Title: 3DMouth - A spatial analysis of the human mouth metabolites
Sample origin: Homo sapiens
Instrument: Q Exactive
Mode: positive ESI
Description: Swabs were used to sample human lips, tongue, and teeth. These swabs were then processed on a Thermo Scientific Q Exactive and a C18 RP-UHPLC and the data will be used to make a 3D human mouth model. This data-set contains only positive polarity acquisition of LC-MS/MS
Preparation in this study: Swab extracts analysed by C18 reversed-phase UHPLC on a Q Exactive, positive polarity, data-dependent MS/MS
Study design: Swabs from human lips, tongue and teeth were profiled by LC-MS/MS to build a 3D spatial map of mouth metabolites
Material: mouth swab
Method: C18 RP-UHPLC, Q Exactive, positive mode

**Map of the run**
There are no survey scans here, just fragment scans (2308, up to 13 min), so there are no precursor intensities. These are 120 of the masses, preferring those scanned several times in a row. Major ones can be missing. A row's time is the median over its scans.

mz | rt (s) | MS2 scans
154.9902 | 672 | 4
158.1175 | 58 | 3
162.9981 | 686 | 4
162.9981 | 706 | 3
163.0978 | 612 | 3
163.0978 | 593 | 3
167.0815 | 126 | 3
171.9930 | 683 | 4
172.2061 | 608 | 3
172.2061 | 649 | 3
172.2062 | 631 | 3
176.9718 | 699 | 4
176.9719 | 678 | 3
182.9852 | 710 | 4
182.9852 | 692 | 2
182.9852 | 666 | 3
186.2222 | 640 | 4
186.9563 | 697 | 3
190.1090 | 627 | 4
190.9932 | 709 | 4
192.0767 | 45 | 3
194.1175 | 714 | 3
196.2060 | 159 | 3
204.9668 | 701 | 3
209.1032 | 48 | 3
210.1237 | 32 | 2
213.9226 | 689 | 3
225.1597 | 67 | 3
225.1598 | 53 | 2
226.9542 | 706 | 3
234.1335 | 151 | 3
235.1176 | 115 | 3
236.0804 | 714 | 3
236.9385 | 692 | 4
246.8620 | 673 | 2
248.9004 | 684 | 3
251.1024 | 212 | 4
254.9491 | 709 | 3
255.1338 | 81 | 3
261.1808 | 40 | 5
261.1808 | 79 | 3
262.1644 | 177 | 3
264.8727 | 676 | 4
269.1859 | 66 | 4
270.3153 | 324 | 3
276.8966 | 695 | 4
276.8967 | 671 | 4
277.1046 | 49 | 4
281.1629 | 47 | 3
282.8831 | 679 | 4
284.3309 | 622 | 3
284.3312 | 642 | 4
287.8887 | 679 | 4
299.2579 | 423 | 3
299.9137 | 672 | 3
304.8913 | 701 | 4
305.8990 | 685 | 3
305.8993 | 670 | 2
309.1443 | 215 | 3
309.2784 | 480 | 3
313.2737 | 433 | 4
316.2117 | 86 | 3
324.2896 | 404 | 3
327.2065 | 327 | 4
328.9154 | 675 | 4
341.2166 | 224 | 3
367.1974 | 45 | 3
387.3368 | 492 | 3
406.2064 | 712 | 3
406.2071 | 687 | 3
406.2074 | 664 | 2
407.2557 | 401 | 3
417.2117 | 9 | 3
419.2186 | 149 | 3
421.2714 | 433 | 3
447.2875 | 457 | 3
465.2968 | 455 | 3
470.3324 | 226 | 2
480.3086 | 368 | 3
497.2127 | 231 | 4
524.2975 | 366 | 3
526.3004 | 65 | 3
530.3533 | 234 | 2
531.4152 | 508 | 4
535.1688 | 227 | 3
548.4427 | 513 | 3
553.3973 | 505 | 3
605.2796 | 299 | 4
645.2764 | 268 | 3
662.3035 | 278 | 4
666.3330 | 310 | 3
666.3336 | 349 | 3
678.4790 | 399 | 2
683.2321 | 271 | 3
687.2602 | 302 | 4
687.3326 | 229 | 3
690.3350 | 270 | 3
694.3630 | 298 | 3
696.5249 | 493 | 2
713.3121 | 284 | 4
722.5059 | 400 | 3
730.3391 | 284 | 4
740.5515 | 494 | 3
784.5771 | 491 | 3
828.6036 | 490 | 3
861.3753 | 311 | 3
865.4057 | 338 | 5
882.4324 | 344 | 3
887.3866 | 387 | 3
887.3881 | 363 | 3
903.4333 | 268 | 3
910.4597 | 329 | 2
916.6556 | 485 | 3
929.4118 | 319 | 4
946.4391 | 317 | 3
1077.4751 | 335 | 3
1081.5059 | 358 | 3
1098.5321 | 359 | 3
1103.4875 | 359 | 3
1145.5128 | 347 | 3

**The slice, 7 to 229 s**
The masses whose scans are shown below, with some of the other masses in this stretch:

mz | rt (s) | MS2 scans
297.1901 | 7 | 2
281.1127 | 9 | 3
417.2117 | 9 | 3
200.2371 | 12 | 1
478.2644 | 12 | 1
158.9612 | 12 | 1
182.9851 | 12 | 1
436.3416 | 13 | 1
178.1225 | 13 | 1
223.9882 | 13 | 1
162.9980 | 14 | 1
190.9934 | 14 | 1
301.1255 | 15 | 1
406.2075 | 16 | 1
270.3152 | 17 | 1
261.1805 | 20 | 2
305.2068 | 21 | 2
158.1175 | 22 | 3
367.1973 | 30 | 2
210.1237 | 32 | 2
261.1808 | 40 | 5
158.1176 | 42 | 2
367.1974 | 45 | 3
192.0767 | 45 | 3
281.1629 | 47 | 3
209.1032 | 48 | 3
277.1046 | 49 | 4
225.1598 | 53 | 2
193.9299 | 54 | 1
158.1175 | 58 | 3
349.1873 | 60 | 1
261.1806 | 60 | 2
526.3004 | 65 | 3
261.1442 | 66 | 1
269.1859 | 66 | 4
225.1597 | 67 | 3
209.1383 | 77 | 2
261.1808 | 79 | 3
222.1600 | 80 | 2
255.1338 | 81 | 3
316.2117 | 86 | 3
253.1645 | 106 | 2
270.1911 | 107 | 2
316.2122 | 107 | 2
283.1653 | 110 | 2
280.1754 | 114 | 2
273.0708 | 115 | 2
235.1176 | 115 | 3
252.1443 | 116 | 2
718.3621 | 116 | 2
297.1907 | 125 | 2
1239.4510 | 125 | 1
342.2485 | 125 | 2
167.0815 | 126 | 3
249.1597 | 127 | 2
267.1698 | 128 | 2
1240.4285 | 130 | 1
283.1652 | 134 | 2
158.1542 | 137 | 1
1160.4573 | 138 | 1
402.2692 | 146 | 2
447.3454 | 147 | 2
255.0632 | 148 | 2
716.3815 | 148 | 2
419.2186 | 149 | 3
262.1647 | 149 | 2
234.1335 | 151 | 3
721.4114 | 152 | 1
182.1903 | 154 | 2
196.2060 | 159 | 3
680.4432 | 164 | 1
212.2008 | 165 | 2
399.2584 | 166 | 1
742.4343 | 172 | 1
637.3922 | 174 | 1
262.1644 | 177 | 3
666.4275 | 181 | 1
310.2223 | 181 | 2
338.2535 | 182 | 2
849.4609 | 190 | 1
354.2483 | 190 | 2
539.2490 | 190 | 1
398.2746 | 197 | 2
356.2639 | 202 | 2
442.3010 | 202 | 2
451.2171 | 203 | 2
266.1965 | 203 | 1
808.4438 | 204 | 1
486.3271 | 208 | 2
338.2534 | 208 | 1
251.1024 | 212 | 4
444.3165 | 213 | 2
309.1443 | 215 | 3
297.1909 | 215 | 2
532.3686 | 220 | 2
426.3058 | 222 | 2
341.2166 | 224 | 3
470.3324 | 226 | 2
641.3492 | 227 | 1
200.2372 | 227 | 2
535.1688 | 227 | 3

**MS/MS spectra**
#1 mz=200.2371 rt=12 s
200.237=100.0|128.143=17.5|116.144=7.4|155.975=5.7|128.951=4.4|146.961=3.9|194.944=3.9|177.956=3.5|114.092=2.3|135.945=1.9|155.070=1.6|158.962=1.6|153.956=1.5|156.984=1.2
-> Best ion formula, uncertain: C13H30N+. This scan alone may not settle the call.

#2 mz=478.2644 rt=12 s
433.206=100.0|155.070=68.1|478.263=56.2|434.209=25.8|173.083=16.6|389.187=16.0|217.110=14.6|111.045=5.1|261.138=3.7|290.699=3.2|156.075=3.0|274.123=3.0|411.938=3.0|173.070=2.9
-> Mass differences fit C2H7N to 433.206. By mass alone: 111.045 C6H7O2+. No confident formula. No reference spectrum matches.

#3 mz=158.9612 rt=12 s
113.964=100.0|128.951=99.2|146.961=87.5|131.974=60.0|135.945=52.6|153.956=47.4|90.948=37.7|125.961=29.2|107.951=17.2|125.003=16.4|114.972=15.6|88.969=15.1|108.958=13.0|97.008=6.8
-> Reads as inorganic or metal-containing ion. (p = 0.80)

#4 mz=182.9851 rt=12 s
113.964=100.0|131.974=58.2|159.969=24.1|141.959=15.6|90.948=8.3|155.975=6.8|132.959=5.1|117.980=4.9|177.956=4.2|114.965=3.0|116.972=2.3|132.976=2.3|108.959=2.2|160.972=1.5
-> Reads as inorganic or metal-containing ion. (p = 0.80)

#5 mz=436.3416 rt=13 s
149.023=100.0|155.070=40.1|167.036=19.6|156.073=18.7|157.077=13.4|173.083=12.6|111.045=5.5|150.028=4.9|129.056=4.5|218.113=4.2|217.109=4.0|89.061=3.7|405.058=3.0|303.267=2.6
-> Likely formula C26H42O4 ([M+NH4]+, ion C26H46NO4+). (p = 0.78). Likely class: Benzene and substituted derivatives. This scan alone may not settle the call.
Chance of each structure for C26H42O4 [M+NH4]+: 0.07 Dinonyl phthalate, CCCCCCCCCOC(=O)c1ccccc1C(=O)OCCCCCCCCC | 0.03 dinonan-2-yl benzene-1,3-dicarboxylate, CCCCCCCC(C)OC(=O)c1cccc(C(=O)OC(C)CCCCCCC)c1 | 0.90 not listed
Fragment ions: 173.083 = C11H11NO+• | 149.023 = C8H5O3+ | 129.056 = C6H9O3+ | 111.045 = C6H7O2+

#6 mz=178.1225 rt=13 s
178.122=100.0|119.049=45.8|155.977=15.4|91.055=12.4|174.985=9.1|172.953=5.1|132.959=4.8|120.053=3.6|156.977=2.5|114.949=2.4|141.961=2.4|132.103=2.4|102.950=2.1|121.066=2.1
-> Best ion formula, uncertain: C11H16NO+. (p = 0.87).
Fragment ions: 178.122 = C11H16NO+ (precursor) | 119.049 = C8H7O+ (loss of C3H9N) | 91.055 = C7H7+ (loss of C4H9NO)

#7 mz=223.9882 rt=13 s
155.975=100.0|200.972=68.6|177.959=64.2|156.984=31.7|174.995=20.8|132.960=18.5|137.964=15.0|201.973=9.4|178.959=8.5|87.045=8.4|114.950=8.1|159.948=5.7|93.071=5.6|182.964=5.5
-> Reads as inorganic or metal-containing ion. (p = 0.80)

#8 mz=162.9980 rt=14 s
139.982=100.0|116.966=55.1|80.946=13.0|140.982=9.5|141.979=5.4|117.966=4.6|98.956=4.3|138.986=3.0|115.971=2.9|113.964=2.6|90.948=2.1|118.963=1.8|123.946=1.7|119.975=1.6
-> Reads as inorganic or metal-containing ion. (p = 0.80)

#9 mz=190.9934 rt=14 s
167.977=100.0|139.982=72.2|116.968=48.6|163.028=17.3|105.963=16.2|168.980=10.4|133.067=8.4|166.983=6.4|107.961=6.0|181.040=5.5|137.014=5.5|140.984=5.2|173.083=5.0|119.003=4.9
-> Reads as inorganic or metal-containing ion. (p = 0.80)

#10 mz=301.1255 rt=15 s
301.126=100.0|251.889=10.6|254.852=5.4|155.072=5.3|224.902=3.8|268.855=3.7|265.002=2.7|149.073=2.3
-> Best ion formula, uncertain: C12H22NaO7+. This scan alone may not settle the call.

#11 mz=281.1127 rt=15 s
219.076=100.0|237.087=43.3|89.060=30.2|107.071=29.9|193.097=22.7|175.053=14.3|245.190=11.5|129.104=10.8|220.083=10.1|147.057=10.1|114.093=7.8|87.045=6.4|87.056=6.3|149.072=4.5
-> Best ion formula, uncertain: C13H17N2O5+. This scan alone may not settle the call. (p = 0.69).
Chance of each structure for C13H18N2O6 [M+H-H2O]+: 0.21 Cc1ccc(NC(=O)OCCO)cc1NC(=O)OCCO | 0.79 not listed
Fragment ions: 237.087 = C11H13N2O4+ (loss of C2H4O) | 219.076 = C11H11N2O3+ (loss of C2H6O2) | 193.097 = C10H13N2O2+ (loss of C3H4O3) | 149.072 = C8H9N2O+ | 107.071 = C4H11O3+ | 89.060 = C4H9O2+ | 87.056 = C3H7N2O+ | 87.045 = C4H7O2+

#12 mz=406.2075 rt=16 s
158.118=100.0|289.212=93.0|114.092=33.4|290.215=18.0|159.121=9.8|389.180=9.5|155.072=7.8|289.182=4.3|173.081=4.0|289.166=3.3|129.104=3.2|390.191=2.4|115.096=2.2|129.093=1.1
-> Best ion formula, uncertain: C18H32NO9+. This scan alone may not settle the call. (p = 0.88).
Fragment ions: 389.180 = C18H29O9+ (loss of NH3) | 158.118 = C8H16NO2+

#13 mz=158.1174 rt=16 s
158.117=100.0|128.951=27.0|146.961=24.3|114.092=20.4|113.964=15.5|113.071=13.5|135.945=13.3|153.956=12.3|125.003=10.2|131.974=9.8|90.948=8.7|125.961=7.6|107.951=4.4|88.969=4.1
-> Composition C8H16NO2+; not identified further. This scan alone may not settle the call.

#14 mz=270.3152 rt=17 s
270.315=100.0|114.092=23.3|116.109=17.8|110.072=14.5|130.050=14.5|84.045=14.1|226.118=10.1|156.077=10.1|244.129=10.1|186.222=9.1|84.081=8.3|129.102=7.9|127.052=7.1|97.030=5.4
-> Best ion formula, uncertain: C18H40N+. This scan alone may not settle the call. Some main peaks are unassigned, so the spectrum may be mixed.

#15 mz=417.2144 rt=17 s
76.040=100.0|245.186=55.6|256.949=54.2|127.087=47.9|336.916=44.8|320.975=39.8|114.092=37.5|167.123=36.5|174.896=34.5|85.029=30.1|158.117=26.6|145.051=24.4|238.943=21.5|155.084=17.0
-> By mass alone: 114.092 C6H12NO+, 85.029 C4H5O2+, 76.040 C2H6NO2+. No confident formula. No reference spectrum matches.

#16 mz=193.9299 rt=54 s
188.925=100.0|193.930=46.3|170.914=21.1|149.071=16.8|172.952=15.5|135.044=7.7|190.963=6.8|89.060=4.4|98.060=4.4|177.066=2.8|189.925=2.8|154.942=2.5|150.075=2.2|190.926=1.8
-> Likely iron adduct ion: FeC3H5NO3Cl+. (p = 0.96)

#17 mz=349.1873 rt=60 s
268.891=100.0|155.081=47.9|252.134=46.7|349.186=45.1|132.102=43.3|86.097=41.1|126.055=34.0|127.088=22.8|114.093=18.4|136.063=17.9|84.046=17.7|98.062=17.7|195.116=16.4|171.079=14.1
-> Best ion formula, uncertain: C17H25N4O4+. This ion alone may not settle the call. (p = 0.84).
Fragment ions: 349.186 = C17H25N4O4+ (precursor) | 252.134 = C12H18N3O3+ (loss of C5H7NO) | 171.079 = C10H9N3+• | 136.063 = C7H8N2O+• | 132.102 = C6H14NO2+ | 126.055 = C6H8NO2+ | 86.097 = C5H12N+

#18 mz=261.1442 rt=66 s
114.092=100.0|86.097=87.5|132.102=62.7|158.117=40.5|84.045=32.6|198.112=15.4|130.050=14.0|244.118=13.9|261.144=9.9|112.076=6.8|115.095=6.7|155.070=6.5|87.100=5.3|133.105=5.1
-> [M+H]+ of C11H20N2O5; a weak lead is gamma-Glutamylleucine, CC(C)CC(NC(=O)CCC(N)C(=O)O)C(=O)O or something close to it. (p = 0.52).
Fragment ions: 261.144 = C11H21N2O5+ (precursor) | 244.118 = C11H18NO5+ (loss of NH3) | 198.112 = C10H16NO3+ (loss of CH5NO2) | 158.117 = C8H16NO2+ | 132.102 = C6H14NO2+ | 130.050 = C5H8NO3+ | 114.092 = C6H12NO+ | 112.076 = C6H10NO+ | 86.097 = C5H12N+ | 84.045 = C4H6NO+

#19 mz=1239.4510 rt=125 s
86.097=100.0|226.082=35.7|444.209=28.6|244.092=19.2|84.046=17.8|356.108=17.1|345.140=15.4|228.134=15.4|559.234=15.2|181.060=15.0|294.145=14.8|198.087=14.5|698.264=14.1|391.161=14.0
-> By mass alone: 86.097 C5H12N+. Often a marker: 86.097 (leucine or isoleucine immonium); isomers are possible. No confident formula. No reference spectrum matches.

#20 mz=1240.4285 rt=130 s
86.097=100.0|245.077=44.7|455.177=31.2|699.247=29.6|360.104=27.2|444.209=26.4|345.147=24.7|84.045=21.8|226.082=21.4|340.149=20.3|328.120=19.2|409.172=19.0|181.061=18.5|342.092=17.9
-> By mass alone: 86.097 C5H12N+, 84.045 C4H6NO+. Often a marker: 86.097 (leucine or isoleucine immonium), 84.045 (glutamate or glutamine fragment); isomers are possible. No confident formula. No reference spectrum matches.

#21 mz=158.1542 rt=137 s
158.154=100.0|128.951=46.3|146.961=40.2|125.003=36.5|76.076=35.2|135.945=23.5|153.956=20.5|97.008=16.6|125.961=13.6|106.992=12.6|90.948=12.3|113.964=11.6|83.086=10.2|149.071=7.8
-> Likely formula C9H19NO ([M+H]+, ion C9H20NO+). Some main peaks are unassigned, so the spectrum may be mixed.

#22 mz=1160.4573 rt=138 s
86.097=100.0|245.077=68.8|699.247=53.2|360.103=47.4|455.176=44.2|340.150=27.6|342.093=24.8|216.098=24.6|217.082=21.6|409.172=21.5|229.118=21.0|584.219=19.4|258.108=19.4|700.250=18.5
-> By mass alone: 86.097 C5H12N+. Often a marker: 86.097 (leucine or isoleucine immonium); isomers are possible. No confident formula. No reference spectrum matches.

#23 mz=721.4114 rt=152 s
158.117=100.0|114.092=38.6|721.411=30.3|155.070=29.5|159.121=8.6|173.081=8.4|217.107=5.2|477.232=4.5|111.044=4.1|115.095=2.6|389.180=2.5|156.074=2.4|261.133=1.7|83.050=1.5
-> By mass alone: 114.092 C6H12NO+. Formula candidates: C34H61N2O14+, score 0.14. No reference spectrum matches.

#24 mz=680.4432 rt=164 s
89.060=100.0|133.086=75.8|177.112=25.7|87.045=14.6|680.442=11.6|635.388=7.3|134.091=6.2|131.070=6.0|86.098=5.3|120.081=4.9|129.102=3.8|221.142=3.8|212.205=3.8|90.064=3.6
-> Likely formula C30H62O15 ([M+NH4]+, ion C30H66NO15+). (p = 0.86).
Chance of each structure for C30H62O15 [M+NH4]+: 0.43 CCOCCOCCOCCOCCOCCOCCOCCOCCOCCOCCOCCOCCOCCOCCO | 0.17 OCCOCCOCCOCCOCCOCCOCCCCOCCOCCOCCOCCOCCOCCOCCO | 0.40 not listed
Fragment ions: 680.442 = C30H66NO15+ (precursor) | 635.388 = C28H59O15+ (loss of C2H7N) | 177.112 = C8H17O4+ | 133.086 = C6H13O3+ | 131.070 = C6H11O3+ | 89.060 = C4H9O2+ | 87.045 = C4H7O2+

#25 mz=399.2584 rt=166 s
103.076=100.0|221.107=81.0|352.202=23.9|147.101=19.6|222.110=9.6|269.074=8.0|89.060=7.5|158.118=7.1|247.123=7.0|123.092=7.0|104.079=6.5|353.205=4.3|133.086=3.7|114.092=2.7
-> Likely formula C18H38O9 ([M+H]+, ion C18H39O9+). (p = 0.92).
Chance of each structure for C18H38O9 [M+H]+: 0.44 COCCOCCOCCOCCOCCOCCOCCOCCOC | 0.56 not listed
Fragment ions: 147.101 = C7H15O3+ | 103.076 = C5H11O2+ | 89.060 = C4H9O2+

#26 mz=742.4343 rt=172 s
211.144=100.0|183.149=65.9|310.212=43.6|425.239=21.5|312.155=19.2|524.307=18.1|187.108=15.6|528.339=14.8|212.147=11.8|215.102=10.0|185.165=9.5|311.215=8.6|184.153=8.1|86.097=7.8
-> Likely formula C34H59N7O11 ([M+H]+, ion C34H60N7O11+). (p = 0.95).
Fragment ions: 215.102 = C9H15N2O4+ | 211.144 = C11H19N2O2+ | 187.108 = C8H15N2O3+ | 185.165 = C10H21N2O+ | 183.149 = C10H19N2O+ | 86.097 = C5H12N+

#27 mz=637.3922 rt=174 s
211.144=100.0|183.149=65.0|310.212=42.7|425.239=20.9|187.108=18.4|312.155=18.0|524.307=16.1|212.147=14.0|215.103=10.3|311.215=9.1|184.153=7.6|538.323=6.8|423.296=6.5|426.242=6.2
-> Likely formula C31H52N6O8 ([M+H]+, ion C31H53N6O8+). (p = 0.96).
Fragment ions: 538.323 = C26H44N5O7+ (loss of C5H9NO) | 524.307 = C25H42N5O7+ | 425.239 = C20H33N4O6+ | 215.103 = C9H15N2O4+ | 211.144 = C11H19N2O2+ | 187.108 = C8H15N2O3+ | 183.149 = C10H19N2O+

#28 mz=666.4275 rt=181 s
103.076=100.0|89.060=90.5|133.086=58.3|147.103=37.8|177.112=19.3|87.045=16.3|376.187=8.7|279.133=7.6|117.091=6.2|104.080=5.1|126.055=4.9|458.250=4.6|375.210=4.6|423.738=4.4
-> Likely formula C29H60O15 ([M+NH4]+, ion C29H64NO15+). (p = 0.98).
Fragment ions: 177.112 = C8H17O4+ | 133.086 = C6H13O3+ | 117.091 = C6H13O2+ | 103.076 = C5H11O2+ | 89.060 = C4H9O2+ | 87.045 = C4H7O2+

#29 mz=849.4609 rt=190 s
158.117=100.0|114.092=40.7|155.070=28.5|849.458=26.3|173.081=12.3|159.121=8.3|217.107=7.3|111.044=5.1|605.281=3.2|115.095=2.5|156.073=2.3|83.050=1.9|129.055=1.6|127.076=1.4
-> By mass alone: 114.092 C6H12NO+, 111.044 C6H7O2+. No confident formula. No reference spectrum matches.

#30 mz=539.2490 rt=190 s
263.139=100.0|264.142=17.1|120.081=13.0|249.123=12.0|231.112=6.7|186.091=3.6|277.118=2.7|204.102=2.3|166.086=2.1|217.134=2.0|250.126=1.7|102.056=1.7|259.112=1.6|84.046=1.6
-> Composition C28H35N4O7+; not identified further. (p = 1.00).
Fragment ions: 263.139 = C14H19N2O3+ | 249.123 = C13H17N2O3+ | 231.112 = C13H15N2O2+ | 120.081 = C8H10N+

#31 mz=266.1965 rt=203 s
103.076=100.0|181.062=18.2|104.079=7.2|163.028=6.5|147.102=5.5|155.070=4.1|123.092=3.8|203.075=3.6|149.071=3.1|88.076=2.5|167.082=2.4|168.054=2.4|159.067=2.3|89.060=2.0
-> By mass alone: 103.076 C5H11O2+. Formula candidates: C12H28NO5+, score 0.22. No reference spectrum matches.

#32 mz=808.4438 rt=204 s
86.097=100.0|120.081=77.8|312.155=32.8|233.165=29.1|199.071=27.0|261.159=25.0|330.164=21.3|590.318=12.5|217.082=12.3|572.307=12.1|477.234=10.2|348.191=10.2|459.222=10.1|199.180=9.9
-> Likely formula C38H61N7O12 ([M+H]+, ion C38H62N7O12+). (p = 0.87).
Fragment ions: 348.191 = C18H26N3O4+ | 312.155 = C14H22N3O5+ | 261.159 = C15H21N2O2+ | 233.165 = C14H21N2O+ | 217.082 = C8H13N2O5+ | 199.180 = C11H23N2O+ | 199.071 = C8H11N2O4+ | 120.081 = C8H10N+ | 86.097 = C5H12N+

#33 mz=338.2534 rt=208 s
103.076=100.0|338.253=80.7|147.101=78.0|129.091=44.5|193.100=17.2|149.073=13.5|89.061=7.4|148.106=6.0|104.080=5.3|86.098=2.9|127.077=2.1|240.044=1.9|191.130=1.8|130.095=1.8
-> Composition C16H36NO6+; not identified further. This ion alone may not settle the call. (p = 0.92).
Fragment ions: 338.253 = C16H36NO6+ (precursor) | 147.101 = C7H15O3+ | 129.091 = C7H13O2+ | 103.076 = C5H11O2+

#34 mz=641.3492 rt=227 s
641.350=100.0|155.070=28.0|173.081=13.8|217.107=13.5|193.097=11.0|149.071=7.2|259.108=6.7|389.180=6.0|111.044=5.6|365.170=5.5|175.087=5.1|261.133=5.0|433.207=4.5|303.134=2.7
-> Likely formula C28H58O13 ([M+K]+, ion C28H58KO13+). (p = 0.80). Likely class: Organooxygen compounds. This ion alone may not settle the call.
Fragment ions: 641.350 = C28H58KO13+ (precursor) | 261.133 = C12H21O6+ | 217.107 = C10H17O5+ | 173.081 = C8H13O4+ | 111.044 = C6H7O2+

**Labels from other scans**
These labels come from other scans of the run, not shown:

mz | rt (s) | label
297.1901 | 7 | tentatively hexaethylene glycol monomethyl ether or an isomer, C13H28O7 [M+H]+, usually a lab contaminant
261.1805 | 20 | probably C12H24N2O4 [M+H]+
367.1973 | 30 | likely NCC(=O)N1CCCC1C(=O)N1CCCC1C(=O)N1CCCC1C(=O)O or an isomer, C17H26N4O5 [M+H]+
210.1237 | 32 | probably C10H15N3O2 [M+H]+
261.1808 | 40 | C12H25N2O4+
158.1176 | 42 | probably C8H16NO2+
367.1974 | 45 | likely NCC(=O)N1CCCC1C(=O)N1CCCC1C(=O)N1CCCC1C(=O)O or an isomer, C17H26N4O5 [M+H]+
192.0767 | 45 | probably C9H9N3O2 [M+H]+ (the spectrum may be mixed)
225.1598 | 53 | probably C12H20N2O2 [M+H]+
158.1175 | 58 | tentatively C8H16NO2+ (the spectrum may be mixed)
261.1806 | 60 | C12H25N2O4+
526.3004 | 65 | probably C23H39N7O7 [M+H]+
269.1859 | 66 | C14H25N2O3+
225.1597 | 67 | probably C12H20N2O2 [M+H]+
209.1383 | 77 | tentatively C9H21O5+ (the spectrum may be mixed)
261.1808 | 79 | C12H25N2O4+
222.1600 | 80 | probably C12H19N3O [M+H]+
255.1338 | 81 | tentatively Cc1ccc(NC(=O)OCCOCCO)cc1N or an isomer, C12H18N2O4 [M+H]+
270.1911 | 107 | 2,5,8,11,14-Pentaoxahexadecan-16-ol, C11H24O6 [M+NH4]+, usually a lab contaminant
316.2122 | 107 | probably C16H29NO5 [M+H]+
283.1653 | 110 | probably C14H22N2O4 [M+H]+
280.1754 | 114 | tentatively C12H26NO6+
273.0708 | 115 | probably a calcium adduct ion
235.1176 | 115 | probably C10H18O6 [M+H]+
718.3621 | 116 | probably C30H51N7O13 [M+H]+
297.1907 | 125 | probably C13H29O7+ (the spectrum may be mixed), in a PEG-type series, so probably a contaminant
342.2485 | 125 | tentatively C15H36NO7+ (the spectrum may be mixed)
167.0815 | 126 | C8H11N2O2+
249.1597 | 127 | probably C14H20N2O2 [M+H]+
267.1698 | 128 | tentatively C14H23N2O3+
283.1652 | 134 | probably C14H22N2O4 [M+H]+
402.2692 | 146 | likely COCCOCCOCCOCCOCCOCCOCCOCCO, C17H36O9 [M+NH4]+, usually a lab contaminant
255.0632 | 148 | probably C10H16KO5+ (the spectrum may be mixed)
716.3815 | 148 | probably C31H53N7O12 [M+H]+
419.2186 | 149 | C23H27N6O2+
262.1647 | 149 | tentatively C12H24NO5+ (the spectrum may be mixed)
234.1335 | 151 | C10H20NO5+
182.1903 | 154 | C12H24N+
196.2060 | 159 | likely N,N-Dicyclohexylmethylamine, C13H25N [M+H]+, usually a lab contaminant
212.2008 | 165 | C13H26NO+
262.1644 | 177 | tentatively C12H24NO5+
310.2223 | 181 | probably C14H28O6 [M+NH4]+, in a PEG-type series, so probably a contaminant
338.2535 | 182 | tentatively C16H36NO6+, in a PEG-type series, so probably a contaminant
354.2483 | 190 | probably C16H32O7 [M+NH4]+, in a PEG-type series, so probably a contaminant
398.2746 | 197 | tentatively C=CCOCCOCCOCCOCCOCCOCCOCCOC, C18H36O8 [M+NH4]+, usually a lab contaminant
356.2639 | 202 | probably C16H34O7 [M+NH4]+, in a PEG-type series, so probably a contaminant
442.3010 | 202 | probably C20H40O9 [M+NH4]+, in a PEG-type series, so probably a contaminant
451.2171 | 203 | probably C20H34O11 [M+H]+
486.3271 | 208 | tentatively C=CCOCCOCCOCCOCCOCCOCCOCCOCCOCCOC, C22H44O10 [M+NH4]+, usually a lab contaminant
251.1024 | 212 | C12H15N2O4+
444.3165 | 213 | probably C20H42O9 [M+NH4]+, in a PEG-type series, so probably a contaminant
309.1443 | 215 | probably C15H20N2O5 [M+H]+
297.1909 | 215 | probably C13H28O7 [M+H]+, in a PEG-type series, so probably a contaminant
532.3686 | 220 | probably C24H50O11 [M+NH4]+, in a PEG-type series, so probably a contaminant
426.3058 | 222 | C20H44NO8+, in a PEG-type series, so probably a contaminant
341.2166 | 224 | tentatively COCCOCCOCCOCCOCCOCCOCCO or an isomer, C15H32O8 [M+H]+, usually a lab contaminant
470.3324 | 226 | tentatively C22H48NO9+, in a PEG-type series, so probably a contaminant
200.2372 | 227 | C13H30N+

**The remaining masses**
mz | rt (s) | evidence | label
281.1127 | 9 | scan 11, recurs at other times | tentatively C13H17N2O5+ (perhaps background, or a peak's tail)
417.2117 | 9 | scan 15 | no label
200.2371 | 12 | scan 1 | tentatively C13H30N+
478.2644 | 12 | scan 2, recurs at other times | no label (perhaps background, or a peak's tail)
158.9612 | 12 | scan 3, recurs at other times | probably an inorganic or metal-containing ion (perhaps background, or a peak's tail)
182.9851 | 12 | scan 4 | probably an inorganic or metal-containing ion
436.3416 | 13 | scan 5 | probably C26H42O4 [M+NH4]+
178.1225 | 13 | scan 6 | tentatively C11H16NO+
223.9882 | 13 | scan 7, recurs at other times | probably an inorganic or metal-containing ion (perhaps background, or a peak's tail)
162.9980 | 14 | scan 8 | probably an inorganic or metal-containing ion
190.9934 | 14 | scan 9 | probably an inorganic or metal-containing ion
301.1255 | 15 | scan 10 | tentatively C12H22NaO7+
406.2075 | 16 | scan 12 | tentatively C18H32NO9+
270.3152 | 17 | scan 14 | tentatively C18H40N+ (the spectrum may be mixed)
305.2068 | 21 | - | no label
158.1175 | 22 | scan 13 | probably C8H16NO2+
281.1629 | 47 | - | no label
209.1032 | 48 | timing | probably [M+NH4]+ of the molecule that gives 192.0767 (C9H9N3O2)
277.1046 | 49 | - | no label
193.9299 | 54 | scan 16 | probably an iron adduct ion
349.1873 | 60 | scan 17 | tentatively C17H25N4O4+
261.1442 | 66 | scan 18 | tentatively gamma-Glutamylleucine or an isomer, C11H20N2O5 [M+H]+
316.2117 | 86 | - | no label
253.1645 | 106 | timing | probably [M+H]+ of the molecule that gives 270.1911 (2,5,8,11,14-Pentaoxahexadecan-16-ol), usually a lab contaminant
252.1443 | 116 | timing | probably [M+NH4]+ of the molecule that gives 235.1176 (C10H18O6)
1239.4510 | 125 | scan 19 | no label
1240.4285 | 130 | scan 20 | no label
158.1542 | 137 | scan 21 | probably C9H19NO [M+H]+ (the spectrum may be mixed)
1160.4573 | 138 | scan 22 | no label
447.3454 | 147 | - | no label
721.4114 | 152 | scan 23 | no label
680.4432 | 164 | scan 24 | probably C30H62O15 [M+NH4]+
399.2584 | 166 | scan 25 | probably C18H38O9 [M+H]+
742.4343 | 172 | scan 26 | probably C34H59N7O11 [M+H]+
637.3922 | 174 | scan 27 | probably C31H52N6O8 [M+H]+
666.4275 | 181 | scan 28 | probably C29H60O15 [M+NH4]+, in a PEG-type series, so probably a contaminant
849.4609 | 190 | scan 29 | no label
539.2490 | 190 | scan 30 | C28H35N4O7+
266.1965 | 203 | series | likely a PEG-type polymer or detergent, in a series 44.026 Da apart in neutral mass
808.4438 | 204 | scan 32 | probably C38H61N7O12 [M+H]+
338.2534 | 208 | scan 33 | probably C16H36NO6+, in a PEG-type series, so probably a contaminant
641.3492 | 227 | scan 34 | probably C28H58O13 [M+K]+
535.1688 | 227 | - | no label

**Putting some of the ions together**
- At 45 s, 2 masses probably come from one molecule, C9H9N3O2: 192.0767 [M+H]+ and 209.1032 [M+NH4]+.
- At 107 s, 2 masses probably come from one molecule, 2,5,8,11,14-Pentaoxahexadecan-16-ol (C11H24O6), usually a lab contaminant: 270.1911 [M+NH4]+ and 253.1645 [M+H]+.
- At 115 s, 2 masses probably come from one molecule, C10H18O6: 235.1176 [M+H]+ and 252.1443 [M+NH4]+.